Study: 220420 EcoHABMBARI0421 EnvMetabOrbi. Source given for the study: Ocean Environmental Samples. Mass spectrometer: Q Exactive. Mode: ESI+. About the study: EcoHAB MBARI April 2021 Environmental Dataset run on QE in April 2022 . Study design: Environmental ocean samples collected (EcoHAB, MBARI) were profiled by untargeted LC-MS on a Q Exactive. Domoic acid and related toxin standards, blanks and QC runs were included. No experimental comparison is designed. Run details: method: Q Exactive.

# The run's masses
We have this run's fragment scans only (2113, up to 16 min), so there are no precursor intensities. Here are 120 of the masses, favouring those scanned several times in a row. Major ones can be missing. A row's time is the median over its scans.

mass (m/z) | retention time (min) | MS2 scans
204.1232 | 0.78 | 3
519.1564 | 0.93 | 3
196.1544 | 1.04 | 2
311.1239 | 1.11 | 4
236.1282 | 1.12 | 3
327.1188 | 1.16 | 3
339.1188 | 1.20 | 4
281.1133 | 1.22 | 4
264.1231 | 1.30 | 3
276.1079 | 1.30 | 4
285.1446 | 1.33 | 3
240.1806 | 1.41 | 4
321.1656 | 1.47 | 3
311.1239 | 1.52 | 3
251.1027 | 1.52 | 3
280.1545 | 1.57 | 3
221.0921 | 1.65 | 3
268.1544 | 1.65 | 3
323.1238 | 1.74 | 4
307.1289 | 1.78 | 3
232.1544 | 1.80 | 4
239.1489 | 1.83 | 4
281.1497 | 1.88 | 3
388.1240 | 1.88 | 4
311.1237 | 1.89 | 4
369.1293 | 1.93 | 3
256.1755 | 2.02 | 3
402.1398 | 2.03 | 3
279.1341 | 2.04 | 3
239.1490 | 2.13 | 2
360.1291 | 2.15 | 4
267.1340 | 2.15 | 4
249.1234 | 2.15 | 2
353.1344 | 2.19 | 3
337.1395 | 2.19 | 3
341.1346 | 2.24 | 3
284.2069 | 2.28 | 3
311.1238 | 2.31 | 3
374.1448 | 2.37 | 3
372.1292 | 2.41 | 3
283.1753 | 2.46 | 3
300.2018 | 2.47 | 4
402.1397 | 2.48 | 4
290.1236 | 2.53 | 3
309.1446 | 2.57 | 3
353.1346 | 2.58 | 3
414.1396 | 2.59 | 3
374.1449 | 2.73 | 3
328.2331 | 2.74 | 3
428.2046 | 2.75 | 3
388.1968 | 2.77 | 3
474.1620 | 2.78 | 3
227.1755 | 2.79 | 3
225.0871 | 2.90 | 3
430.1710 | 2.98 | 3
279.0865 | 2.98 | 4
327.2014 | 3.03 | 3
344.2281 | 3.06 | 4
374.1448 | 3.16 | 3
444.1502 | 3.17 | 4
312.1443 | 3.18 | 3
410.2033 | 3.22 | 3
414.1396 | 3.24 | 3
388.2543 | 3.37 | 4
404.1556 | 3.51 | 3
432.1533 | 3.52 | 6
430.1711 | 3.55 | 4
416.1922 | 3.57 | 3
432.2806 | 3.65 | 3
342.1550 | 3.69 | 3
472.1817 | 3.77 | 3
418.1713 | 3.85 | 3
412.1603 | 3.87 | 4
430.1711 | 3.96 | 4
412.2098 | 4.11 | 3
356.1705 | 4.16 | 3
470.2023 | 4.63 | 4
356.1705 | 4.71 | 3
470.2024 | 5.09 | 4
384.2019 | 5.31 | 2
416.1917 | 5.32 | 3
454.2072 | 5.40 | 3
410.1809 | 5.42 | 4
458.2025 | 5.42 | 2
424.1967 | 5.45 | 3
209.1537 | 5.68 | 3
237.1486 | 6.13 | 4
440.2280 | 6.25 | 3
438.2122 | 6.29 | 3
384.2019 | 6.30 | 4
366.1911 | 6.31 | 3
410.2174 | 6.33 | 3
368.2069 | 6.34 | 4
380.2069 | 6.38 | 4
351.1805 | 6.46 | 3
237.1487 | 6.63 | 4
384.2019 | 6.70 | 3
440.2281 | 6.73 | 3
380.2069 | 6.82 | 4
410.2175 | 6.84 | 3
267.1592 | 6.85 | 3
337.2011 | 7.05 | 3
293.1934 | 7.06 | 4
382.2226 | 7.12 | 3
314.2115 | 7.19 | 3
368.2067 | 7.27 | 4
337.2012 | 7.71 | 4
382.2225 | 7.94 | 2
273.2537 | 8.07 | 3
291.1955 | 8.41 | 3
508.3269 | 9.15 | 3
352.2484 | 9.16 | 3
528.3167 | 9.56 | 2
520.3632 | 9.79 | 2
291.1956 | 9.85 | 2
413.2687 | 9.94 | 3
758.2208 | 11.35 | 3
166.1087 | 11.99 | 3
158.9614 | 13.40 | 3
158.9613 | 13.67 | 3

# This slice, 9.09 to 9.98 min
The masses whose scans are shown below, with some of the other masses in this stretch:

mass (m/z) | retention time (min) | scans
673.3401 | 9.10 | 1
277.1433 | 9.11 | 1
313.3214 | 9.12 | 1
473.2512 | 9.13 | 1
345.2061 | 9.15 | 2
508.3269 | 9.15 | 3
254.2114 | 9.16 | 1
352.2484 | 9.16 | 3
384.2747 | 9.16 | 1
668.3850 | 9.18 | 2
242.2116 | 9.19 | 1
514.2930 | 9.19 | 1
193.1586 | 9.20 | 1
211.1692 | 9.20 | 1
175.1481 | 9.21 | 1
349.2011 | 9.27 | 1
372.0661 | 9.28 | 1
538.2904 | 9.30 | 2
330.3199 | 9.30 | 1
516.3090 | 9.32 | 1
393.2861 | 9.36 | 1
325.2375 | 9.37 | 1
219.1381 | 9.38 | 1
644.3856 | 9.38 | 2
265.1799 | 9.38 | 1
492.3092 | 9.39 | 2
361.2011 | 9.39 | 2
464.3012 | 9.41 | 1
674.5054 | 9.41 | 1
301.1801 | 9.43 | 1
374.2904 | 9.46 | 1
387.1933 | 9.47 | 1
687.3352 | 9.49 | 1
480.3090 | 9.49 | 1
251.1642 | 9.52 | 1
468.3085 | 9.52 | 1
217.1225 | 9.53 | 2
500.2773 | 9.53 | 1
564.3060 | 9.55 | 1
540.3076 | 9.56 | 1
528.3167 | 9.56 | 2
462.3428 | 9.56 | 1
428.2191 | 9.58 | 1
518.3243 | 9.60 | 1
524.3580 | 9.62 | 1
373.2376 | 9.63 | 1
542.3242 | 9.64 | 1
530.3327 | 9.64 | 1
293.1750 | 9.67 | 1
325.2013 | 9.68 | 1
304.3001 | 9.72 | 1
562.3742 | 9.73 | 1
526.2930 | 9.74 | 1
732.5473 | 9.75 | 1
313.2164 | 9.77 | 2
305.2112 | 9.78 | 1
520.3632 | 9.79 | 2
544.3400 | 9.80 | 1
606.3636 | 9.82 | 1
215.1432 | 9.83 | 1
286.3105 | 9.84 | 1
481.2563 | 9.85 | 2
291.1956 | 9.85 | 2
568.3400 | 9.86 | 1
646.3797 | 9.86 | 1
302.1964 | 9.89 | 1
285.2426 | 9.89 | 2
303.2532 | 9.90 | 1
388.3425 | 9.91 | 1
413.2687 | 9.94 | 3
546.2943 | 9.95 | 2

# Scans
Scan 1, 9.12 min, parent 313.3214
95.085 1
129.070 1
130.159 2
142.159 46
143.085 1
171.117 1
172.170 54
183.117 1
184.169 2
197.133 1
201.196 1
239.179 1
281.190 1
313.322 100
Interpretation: Ion C19H41N2O+, likely [M+H]+ of C19H40N2O; structure open. Likely class: Carboxylic acids and derivatives.
Ranked candidates for C19H40N2O [M+H]+: CCCCCCCCNCCC(=O)NCCCCCCCC (in silico) (0.10); other (0.90)
Peak assignments: 142.159 = C9H20N+ loss of C10H21NO; 172.170 = C10H22NO+ loss of C9H19N; 313.322 = precursor

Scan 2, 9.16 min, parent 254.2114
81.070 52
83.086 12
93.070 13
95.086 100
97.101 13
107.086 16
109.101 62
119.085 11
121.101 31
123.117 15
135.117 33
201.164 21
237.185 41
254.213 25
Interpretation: Composition C15H28NO2+; not identified further.
Peak assignments: 81.070 = C6H9+ loss of C9H19NO2; 83.086 = C6H11+ loss of C9H17NO2; 93.070 = C7H9+ loss of C8H19NO2; 95.086 = C7H11+ loss of C8H17NO2; 97.101 = C7H13+ loss of C8H15NO2; 107.086 = C8H11+ loss of C7H17NO2; 109.101 = C8H13+ loss of C7H15NO2; 119.085 = C9H11+; 121.101 = C9H13+ loss of C6H15NO2; 123.117 = C9H15+ loss of C6H13NO2; 135.117 = C10H15+ loss of C5H13NO2; 201.164 = C15H21+ loss of 2 H2O + NH3; 237.185 = C15H25O2+ loss of NH3; 254.213 = precursor

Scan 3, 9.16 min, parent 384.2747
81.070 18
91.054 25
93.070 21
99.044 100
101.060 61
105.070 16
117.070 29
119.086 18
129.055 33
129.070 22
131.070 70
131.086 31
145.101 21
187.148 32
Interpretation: Likely the lipid FA 20:4;O3 methyl ester (C21H34O5, [M+NH4]+).
Peak assignments: 81.070 = C6H9+; 91.054 = C7H7+; 93.070 = C7H9+; 99.044 = C5H7O2+; 101.060 = C5H9O2+; 105.070 = C8H9+; 117.070 = C9H9+; 119.086 = C9H11+; 129.055 = C6H9O3+; 129.070 = C10H9+; 131.070 = C6H11O3+; 131.086 = C10H11+; 145.101 = C11H13+; 187.148 = C14H19+

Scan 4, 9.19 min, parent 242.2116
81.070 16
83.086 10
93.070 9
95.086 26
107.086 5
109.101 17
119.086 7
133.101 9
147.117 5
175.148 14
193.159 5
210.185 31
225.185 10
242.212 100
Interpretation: Composition C14H28NO2+; not identified further.
Peak assignments: 81.070 = C6H9+ loss of C8H19NO2; 83.086 = C6H11+ loss of C8H17NO2; 93.070 = C7H9+; 95.086 = C7H11+ loss of C7H17NO2; 107.086 = C8H11+; 109.101 = C8H13+ loss of C6H15NO2; 119.086 = C9H11+; 133.101 = C10H13+; 147.117 = C11H15+; 175.148 = C13H19+; 193.159 = C13H21O+; 210.185 = C13H24NO+ loss of CH4O; 225.185 = C14H25O2+ loss of NH3; 242.212 = precursor

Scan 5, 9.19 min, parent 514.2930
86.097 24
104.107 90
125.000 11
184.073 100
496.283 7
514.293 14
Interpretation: LPC 18:5, C26H44NO7P, [M+H]+; lysophosphatidylcholine by its class-specific fragments.
Peak assignments: 86.097 = C5H12N+; 104.107 = C5H14NO+; 125.000 = C2H6O4P+; 184.073 = C5H15NO4P+; 496.283 = C26H43NO6P+ loss of H2O; 514.293 = precursor

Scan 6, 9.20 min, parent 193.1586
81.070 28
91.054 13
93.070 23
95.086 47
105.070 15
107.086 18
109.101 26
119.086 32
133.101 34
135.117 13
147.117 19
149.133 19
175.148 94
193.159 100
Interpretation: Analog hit: FA 14:1 | [M+H-H2O]+ | delta -16.0313 | -CH4. Ion formula C13H21O+. The link is tentative.
Peak assignments: 81.070 = C6H9+ loss of C7H12O; 91.054 = C7H7+ loss of C6H14O; 93.070 = C7H9+ loss of C6H12O; 95.086 = C7H11+ loss of C6H10O; 105.070 = C8H9+ loss of C5H12O; 107.086 = C8H11+ loss of C5H10O; 109.101 = C8H13+ loss of C5H8O; 119.086 = C9H11+ loss of C4H10O; 133.101 = C10H13+ loss of C3H8O; 135.117 = C10H15+ loss of C3H6O; 147.117 = C11H15+ loss of C2H6O; 149.133 = C11H17+ loss of C2H4O; 175.148 = C13H19+ loss of H2O; 193.159 = precursor

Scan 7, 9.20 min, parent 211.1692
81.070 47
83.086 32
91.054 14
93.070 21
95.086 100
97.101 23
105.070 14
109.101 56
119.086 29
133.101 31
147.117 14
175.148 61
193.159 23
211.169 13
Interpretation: Level 3: related to the [M+H-H2O]+ ion of 3-hydroxylauric acid, CCCCCCCCCC(O)CC(=O)O, with +C (+12.0000 Da). Ion formula C13H23O2+. The formula is firmer than the structure.
Peak assignments: 81.070 = C6H9+ loss of C7H14O2; 83.086 = C6H11+ loss of C7H12O2; 91.054 = C7H7+; 93.070 = C7H9+ loss of C6H14O2; 95.086 = C7H11+ loss of C6H12O2; 97.101 = C7H13+ loss of C6H10O2; 105.070 = C8H9+; 109.101 = C8H13+ loss of C5H10O2; 133.101 = C10H13+; 147.117 = C11H15+; 175.148 = C13H19+ loss of 2 H2O; 193.159 = C13H21O+ loss of H2O; 211.169 = precursor

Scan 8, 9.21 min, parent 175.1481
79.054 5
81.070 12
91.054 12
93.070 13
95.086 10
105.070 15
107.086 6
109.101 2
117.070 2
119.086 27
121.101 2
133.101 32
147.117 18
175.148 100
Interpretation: Composition C13H19+; not identified further.
Ranked candidates for C13H20O [M+H-H2O]+: 2,5,5-trimethyl-1,3,6,7-tetrahydronaphthalen-2-ol, CC1(O)CC=C2C(=CCCC2(C)C)C1 (0.12); CC1=CC2=CC(O)CC(C)(C)C2CC1 (in silico) (0.03); other (0.85)
Peak assignments: 79.054 = C6H7+ loss of C7H12; 81.070 = C6H9+ loss of C7H10; 91.054 = C7H7+ loss of C6H12; 93.070 = C7H9+ loss of C6H10; 95.086 = C7H11+ loss of C6H8; 105.070 = C8H9+ loss of C5H10; 107.086 = C8H11+ loss of C5H8; 109.101 = C8H13+ loss of C5H6; 117.070 = C9H9+ loss of C4H10; 119.086 = C9H11+ loss of C4H8; 121.101 = C9H13+ loss of C4H6; 133.101 = C10H13+ loss of C3H6; 147.117 = C11H15+ loss of C2H4; 175.148 = precursor

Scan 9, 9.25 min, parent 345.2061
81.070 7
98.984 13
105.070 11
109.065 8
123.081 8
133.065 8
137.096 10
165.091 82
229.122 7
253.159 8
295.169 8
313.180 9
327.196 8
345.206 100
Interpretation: Composition C21H29O4+; not identified further.
Peak assignments: 81.070 = C6H9+; 105.070 = C8H9+; 109.065 = C7H9O+; 123.081 = C8H11O+; 133.065 = C9H9O+; 137.096 = C9H13O+; 165.091 = C10H13O2+ loss of C11H16O2; 229.122 = C15H17O2+ loss of C6H12O2; 253.159 = C18H21O+ loss of C3H8O3; 295.169 = C20H23O2+; 313.180 = C20H25O3+ loss of CH4O; 327.196 = C21H27O3+ loss of H2O; 345.206 = precursor

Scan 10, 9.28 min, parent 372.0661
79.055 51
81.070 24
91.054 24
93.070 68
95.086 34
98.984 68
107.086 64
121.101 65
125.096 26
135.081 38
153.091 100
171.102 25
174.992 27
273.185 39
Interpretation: Fragments with one fitting formula: 171.102 C9H15O3+, 153.091 C9H13O2+, 135.081 C9H11O+, 125.096 C8H13O+, 121.101 C9H13+, 107.086 C8H11+, 95.086 C7H11+, 93.070 C7H9+, 91.054 C7H7+, 81.070 C6H9+, 79.055 C6H7+. Possible markers: 91.054 (benzyl or tropylium).

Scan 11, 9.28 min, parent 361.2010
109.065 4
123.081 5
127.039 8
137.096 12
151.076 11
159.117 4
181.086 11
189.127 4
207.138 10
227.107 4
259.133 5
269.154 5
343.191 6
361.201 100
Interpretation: Composition C21H29O5+; not identified further.
Peak assignments: 109.065 = C7H9O+; 123.081 = C8H11O+; 127.039 = C6H7O3+; 137.096 = C9H13O+; 151.076 = C9H11O2+; 159.117 = C12H15+; 181.086 = C10H13O3+ loss of C11H16O2; 189.127 = C13H17O+ loss of C8H12O4; 207.138 = C13H19O2+ loss of C8H10O3; 227.107 = C15H15O2+ loss of C6H14O3; 259.133 = C16H19O3+ loss of C5H10O2; 269.154 = C18H21O2+ loss of C3H8O3; 343.191 = C21H27O4+ loss of H2O; 361.201 = precursor

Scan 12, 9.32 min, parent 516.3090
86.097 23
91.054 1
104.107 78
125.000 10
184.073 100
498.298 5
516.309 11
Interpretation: [M+H]+ of LPC 18:4, C26H46NO7P (rule-based lipid annotation). The chain is known only by its carbons and double bonds.
Peak assignments: 86.097 = C5H12N+; 104.107 = C5H14NO+; 125.000 = C2H6O4P+; 184.073 = C5H15NO4P+; 498.298 = C26H45NO6P+ loss of H2O; 516.309 = precursor

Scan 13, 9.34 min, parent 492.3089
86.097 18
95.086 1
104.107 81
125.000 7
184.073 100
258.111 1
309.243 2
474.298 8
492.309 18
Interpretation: Fragments are those of a lysophosphatidylcholine. Mass fits LPC 16:2, C24H46NO7P, as [M+H]+. The chain is known only by its carbons and double bonds.
Peak assignments: 86.097 = C5H12N+; 104.107 = C5H14NO+; 125.000 = C2H6O4P+; 184.073 = C5H15NO4P+; 474.298 = C24H45NO6P+ loss of H2O; 492.309 = precursor

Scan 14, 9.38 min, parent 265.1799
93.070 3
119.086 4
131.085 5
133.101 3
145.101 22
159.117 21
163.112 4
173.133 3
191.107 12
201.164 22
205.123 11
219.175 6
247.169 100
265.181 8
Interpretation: Ion C16H25O3+, likely [M+H]+ of C16H24O3; structure open.
Peak assignments: 131.085 = C10H11+ loss of C6H14O3; 145.101 = C11H13+ loss of C5H12O3; 159.117 = C12H15+ loss of C4H10O3; 191.107 = C12H15O2+ loss of C4H10O; 201.164 = C15H21+ loss of CH2O2 + H2O; 205.123 = C13H17O2+ loss of C3H8O; 219.175 = C15H23O+ loss of CH2O2; 247.169 = C16H23O2+ loss of H2O; 265.181 = precursor

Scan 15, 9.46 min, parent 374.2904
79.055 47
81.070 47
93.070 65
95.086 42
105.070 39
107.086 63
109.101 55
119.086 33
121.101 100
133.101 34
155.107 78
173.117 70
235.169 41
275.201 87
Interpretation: Ion C20H40NO5+, likely [M+NH4]+ of C20H36O5; structure open.
Peak assignments: 79.055 = C6H7+; 81.070 = C6H9+; 93.070 = C7H9+; 95.086 = C7H11+; 105.070 = C8H9+; 107.086 = C8H11+; 109.101 = C8H13+; 119.086 = C9H11+; 121.101 = C9H13+; 133.101 = C10H13+; 155.107 = C9H15O2+; 173.117 = C9H17O3+; 275.201 = C18H27O2+

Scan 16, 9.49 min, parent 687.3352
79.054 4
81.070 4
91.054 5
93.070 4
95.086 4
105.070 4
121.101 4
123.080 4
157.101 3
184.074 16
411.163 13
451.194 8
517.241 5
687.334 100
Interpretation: Fragments with one fitting formula: 157.101 C12H13+, 123.080 C8H11O+, 121.101 C9H13+, 105.070 C8H9+, 95.086 C7H11+, 93.070 C7H9+, 91.054 C7H7+, 81.070 C6H9+, 79.054 C6H7+. Possible markers: 91.054 (benzyl or tropylium).

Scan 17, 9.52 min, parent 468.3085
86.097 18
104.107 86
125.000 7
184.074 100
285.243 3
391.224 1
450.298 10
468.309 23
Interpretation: Lipid: LPC 14:0 (C22H46NO7P, [M+H]+).
Peak assignments: 86.097 = C5H12N+; 104.107 = C5H14NO+; 125.000 = C2H6O4P+; 184.074 = C5H15NO4P+; 450.298 = C22H45NO6P+ loss of H2O; 468.309 = precursor

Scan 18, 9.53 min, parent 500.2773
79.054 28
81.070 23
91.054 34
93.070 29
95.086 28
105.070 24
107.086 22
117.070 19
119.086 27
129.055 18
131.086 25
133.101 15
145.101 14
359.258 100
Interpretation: Level 3: LPE 20:5 | C25H42NO7P | [M+H]+. Double-bond position and branching are not determined.
Peak assignments: 79.054 = C6H7+; 81.070 = C6H9+; 91.054 = C7H7+; 93.070 = C7H9+; 95.086 = C7H11+; 105.070 = C8H9+; 107.086 = C8H11+; 117.070 = C9H9+; 119.086 = C9H11+; 129.055 = C6H9O3+; 131.086 = C10H11+; 133.101 = C10H13+; 145.101 = C11H13+; 359.258 = C23H35O3+ loss of C2H8NO4P

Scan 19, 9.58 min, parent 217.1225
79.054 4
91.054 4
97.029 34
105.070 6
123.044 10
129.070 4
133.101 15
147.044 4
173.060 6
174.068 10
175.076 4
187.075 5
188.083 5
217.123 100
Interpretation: Composition C14H17O2+; not identified further.
Peak assignments: 79.054 = C6H7+ loss of C8H10O2; 91.054 = C7H7+ loss of C7H10O2; 97.029 = C5H5O2+ loss of C9H12; 105.070 = C8H9+ loss of C6H8O2; 123.044 = C7H7O2+ loss of C7H10; 129.070 = C10H9+ loss of C4H8O2; 133.101 = C10H13+ loss of C4H4O2; 147.044 = C9H7O2+ loss of C5H10; 173.060 = C11H9O2+ loss of C3H8; 174.068 = C11H10O2+•; 175.076 = C11H11O2+ loss of C3H6; 187.075 = C12H11O2+ loss of C2H6; 188.083 = C12H12O2+•; 217.123 = precursor

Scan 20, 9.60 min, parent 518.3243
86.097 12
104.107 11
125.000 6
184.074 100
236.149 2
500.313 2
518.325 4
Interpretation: Lipid: LPC 18:3 (C26H48NO7P, [M+H]+).
Peak assignments: 86.097 = C5H12N+; 104.107 = C5H14NO+; 125.000 = C2H6O4P+; 184.074 = C5H15NO4P+; 518.325 = precursor

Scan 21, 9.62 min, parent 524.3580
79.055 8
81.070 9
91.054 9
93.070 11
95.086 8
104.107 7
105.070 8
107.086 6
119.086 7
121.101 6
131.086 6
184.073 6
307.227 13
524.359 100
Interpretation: Formula candidates: C29H50NO7+ 0.84. Assuming C29H50NO7+: peaks explained: 307.227 C19H31O3+, 131.086 C10H11+, 121.101 C9H13+, 119.086 C9H11+, 107.086 C8H11+, 105.070 C8H9+, 104.107 C5H14NO+, 95.086 C7H11+, 93.070 C7H9+, 91.054 C7H7+, 81.070 C6H9+, 79.055 C6H7+.

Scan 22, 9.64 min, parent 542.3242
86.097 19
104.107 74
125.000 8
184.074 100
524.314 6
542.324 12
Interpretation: Level 3: LPC 20:5 | C28H48NO7P | [M+H]+.
Peak assignments: 86.097 = C5H12N+; 104.107 = C5H14NO+; 125.000 = C2H6O4P+; 184.074 = C5H15NO4P+; 524.314 = C28H47NO6P+ loss of H2O; 542.324 = precursor

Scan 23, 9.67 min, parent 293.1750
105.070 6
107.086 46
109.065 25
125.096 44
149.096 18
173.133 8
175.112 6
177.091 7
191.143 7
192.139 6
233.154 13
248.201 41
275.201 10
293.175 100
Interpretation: Composition C17H25O4+; not identified further.
Peak assignments: 105.070 = C8H9+ loss of C9H16O4; 107.086 = C8H11+ loss of C9H14O4; 109.065 = C7H9O+ loss of C10H16O3; 125.096 = C8H13O+ loss of C9H12O3; 149.096 = C10H13O+ loss of C7H12O3; 173.133 = C13H17+ loss of C4H8O4; 175.112 = C12H15O+ loss of C5H10O3; 177.091 = C11H13O2+ loss of C6H12O2; 191.143 = C13H19O+ loss of C4H6O3; 233.154 = C15H21O2+ loss of C2H4O2; 293.175 = precursor

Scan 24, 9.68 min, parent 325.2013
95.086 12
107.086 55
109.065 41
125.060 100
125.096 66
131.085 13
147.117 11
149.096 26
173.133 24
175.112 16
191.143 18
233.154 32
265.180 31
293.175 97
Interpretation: Ion C18H29O5+, likely [M+H]+ of C18H28O5; structure open.
Peak assignments: 95.086 = C7H11+; 107.086 = C8H11+; 109.065 = C7H9O+; 125.060 = C7H9O2+; 125.096 = C8H13O+; 131.085 = C10H11+ loss of C8H18O5; 147.117 = C11H15+ loss of C7H14O5; 149.096 = C10H13O+ loss of C8H16O4; 173.133 = C13H17+ loss of C5H12O5; 175.112 = C12H15O+ loss of C6H14O4; 191.143 = C13H19O+ loss of C5H10O4; 233.154 = C15H21O2+ loss of C3H8O3; 265.180 = C16H25O3+ loss of C2H4O2; 293.175 = C17H25O4+ loss of CH4O

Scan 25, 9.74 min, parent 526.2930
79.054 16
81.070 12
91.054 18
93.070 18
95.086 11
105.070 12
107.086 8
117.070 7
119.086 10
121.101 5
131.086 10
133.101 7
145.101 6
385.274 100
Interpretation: Lipid: LPE 22:6 (C27H44NO7P, [M+H]+).
Peak assignments: 79.054 = C6H7+; 81.070 = C6H9+; 91.054 = C7H7+; 93.070 = C7H9+; 95.086 = C7H11+; 105.070 = C8H9+; 107.086 = C8H11+; 117.070 = C9H9+; 119.086 = C9H11+; 121.101 = C9H13+; 131.086 = C10H11+; 133.101 = C10H13+; 145.101 = C11H13+; 385.274 = C25H37O3+ loss of C2H8NO4P

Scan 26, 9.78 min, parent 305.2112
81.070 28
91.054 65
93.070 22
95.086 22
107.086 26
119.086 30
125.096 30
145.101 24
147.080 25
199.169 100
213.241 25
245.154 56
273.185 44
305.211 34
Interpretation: Composition C19H29O3+; not identified further.
Peak assignments: 81.070 = C6H9+; 91.054 = C7H7+; 93.070 = C7H9+; 95.086 = C7H11+; 107.086 = C8H11+ loss of C11H18O3; 119.086 = C9H11+ loss of C10H18O3; 125.096 = C8H13O+ loss of C11H16O2; 145.101 = C11H13+ loss of C8H16O3; 147.080 = C10H11O+ loss of C9H18O2; 199.169 = C12H23O2+ loss of C7H6O; 245.154 = C16H21O2+ loss of C3H8O; 273.185 = C18H25O2+ loss of CH4O; 305.211 = precursor

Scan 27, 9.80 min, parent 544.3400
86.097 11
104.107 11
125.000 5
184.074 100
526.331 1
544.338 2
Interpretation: LPC 20:4, C28H50NO7P, [M+H]+; lysophosphatidylcholine by its class-specific fragments. Double-bond position and branching are not determined.
Peak assignments: 86.097 = C5H12N+; 104.107 = C5H14NO+; 125.000 = C2H6O4P+; 184.074 = C5H15NO4P+; 544.338 = precursor

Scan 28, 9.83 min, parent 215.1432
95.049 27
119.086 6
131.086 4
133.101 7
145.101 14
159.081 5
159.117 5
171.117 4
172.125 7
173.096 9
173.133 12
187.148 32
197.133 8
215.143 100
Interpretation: Composition C15H19O+; not identified further. Likely class: Prenol lipids.
Peak assignments: 95.049 = C6H7O+ loss of C9H12; 119.086 = C9H11+ loss of C6H8O; 131.086 = C10H11+ loss of C5H8O; 133.101 = C10H13+ loss of C5H6O; 145.101 = C11H13+ loss of C4H6O; 159.081 = C11H11O+ loss of C4H8; 159.117 = C12H15+ loss of C3H4O; 171.117 = C13H15+ loss of C2H4O; 172.125 = C13H16+•; 173.096 = C12H13O+ loss of C3H6; 173.133 = C13H17+ loss of C2H2O; 187.148 = C14H19+ loss of CO; 197.133 = C15H17+ loss of H2O; 215.143 = precursor

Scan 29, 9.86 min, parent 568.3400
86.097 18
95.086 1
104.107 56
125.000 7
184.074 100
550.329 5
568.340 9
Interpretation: Fragments are those of a lysophosphatidylcholine. Mass fits LPC 22:6, C30H50NO7P, as [M+H]+.
Peak assignments: 86.097 = C5H12N+; 104.107 = C5H14NO+; 125.000 = C2H6O4P+; 184.074 = C5H15NO4P+; 550.329 = C30H49NO6P+ loss of H2O; 568.340 = precursor

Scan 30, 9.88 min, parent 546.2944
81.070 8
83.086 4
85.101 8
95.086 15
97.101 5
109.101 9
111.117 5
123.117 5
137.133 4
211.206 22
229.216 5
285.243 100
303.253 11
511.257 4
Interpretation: Tentatively the lipid SQMG 14:0 (C23H44O11S, [M+NH4]+).
Peak assignments: 81.070 = C6H9+; 85.101 = C6H13+; 95.086 = C7H11+; 97.101 = C7H13+; 109.101 = C8H13+; 111.117 = C8H15+; 123.117 = C9H15+; 137.133 = C10H17+; 211.206 = C14H27O+; 229.216 = C14H29O2+; 285.243 = C17H33O3+; 303.253 = C17H35O4+; 511.257 = C23H43O10S+ loss of H2O + NH3

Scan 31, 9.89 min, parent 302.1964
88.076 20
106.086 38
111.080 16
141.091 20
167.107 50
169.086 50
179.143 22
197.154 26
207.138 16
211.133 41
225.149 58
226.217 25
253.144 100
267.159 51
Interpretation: Composition C15H28NO5+; not identified further.
Peak assignments: 111.080 = C7H11O+ loss of C8H17NO4; 141.091 = C8H13O2+ loss of C7H15NO3; 167.107 = C10H15O2+ loss of C5H13NO3; 169.086 = C9H13O3+ loss of C6H15NO2; 179.143 = C12H19O+ loss of C3H9NO4; 197.154 = C12H21O2+ loss of C3H7NO3; 207.138 = C13H19O2+; 211.133 = C12H19O3+ loss of C3H9NO2; 225.149 = C13H21O3+ loss of C2H7NO2; 253.144 = C14H21O4+; 267.159 = C15H23O4+ loss of H2O + NH3

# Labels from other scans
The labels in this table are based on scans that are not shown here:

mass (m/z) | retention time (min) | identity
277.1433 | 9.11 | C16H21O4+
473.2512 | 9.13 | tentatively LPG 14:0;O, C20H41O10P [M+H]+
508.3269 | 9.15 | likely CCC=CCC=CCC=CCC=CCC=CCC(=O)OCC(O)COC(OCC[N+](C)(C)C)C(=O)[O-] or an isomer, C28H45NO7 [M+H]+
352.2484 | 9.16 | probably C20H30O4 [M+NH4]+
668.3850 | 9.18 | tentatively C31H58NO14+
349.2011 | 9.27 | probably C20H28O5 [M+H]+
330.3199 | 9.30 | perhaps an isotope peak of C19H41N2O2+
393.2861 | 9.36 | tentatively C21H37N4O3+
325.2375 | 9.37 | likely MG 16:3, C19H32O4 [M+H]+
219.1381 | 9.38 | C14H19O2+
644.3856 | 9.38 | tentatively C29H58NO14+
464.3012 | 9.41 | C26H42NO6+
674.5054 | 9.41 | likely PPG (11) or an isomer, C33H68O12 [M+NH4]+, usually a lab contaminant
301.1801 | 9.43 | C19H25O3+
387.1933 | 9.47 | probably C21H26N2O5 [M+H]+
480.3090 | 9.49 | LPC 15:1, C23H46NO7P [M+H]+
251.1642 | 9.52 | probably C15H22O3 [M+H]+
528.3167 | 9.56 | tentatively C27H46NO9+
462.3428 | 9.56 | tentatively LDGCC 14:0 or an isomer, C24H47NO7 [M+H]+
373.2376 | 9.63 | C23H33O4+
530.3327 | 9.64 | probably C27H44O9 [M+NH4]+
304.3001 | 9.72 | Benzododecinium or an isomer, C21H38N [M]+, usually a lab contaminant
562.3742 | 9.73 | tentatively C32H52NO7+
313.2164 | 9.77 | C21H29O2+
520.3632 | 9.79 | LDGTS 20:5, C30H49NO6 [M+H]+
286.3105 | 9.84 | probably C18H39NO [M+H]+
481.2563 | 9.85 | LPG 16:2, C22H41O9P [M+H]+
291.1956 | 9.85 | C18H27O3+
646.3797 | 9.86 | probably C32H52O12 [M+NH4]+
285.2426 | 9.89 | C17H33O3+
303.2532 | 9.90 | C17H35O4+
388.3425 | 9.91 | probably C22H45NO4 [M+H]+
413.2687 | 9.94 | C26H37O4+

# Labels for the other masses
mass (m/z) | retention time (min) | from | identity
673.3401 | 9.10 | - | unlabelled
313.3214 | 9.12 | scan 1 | probably C19H40N2O [M+H]+
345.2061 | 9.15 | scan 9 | C21H29O4+
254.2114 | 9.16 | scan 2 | C15H28NO2+
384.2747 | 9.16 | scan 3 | likely FA 20:4;O3 methyl ester, C21H34O5 [M+NH4]+
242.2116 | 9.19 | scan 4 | C14H28NO2+
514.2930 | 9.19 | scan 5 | LPC 18:5, C26H44NO7P [M+H]+
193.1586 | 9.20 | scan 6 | C13H21O+
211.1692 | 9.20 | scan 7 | C13H23O2+
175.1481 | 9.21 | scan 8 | C13H19+
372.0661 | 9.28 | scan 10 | unlabelled
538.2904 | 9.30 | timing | probably [M+Na]+ of the molecule that gives 516.3090 (LPC 18:4)
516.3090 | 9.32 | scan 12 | LPC 18:4, C26H46NO7P [M+H]+
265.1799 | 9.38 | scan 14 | probably C16H24O3 [M+H]+
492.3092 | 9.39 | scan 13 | LPC 16:2, C24H46NO7P [M+H]+
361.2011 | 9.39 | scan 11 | C21H29O5+
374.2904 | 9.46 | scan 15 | probably C20H36O5 [M+NH4]+
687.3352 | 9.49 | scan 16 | unlabelled
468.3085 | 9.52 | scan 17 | LPC 14:0, C22H46NO7P [M+H]+
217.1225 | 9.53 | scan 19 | C14H17O2+
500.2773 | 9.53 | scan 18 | LPE 20:5, C25H42NO7P [M+H]+
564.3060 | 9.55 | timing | probably [M+Na]+ of the molecule that gives 542.3242 (LPC 20:5)
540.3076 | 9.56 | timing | probably [M+Na]+ of the molecule that gives 518.3243 (LPC 18:3)
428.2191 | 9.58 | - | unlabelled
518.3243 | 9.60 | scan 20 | LPC 18:3, C26H48NO7P [M+H]+
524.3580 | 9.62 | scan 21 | unlabelled
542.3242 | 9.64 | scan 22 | LPC 20:5, C28H48NO7P [M+H]+
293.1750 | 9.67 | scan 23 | C17H25O4+
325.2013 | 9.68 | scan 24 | probably C18H28O5 [M+H]+
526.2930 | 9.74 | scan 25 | LPE 22:6, C27H44NO7P [M+H]+
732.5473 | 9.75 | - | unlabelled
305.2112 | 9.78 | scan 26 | C19H29O3+
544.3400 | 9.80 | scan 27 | LPC 20:4, C28H50NO7P [M+H]+
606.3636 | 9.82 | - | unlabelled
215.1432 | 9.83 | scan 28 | C15H19O+
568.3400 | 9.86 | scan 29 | LPC 22:6, C30H50NO7P [M+H]+
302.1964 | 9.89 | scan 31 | C15H28NO5+
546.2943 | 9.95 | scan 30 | tentatively SQMG 14:0, C23H44O11S [M+NH4]+

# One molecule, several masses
- At 9.32 min, 2 masses probably come from one molecule, LPC 18:4 (C26H46NO7P): 516.3090 [M+H]+ and 538.2904 [M+Na]+.
- At 9.60 min, 2 masses probably come from one molecule, LPC 18:3 (C26H48NO7P): 518.3243 [M+H]+ and 540.3076 [M+Na]+.
- At 9.64 min, 2 masses probably come from one molecule, LPC 20:5 (C28H48NO7P): 542.3242 [M+H]+ and 564.3060 [M+Na]+.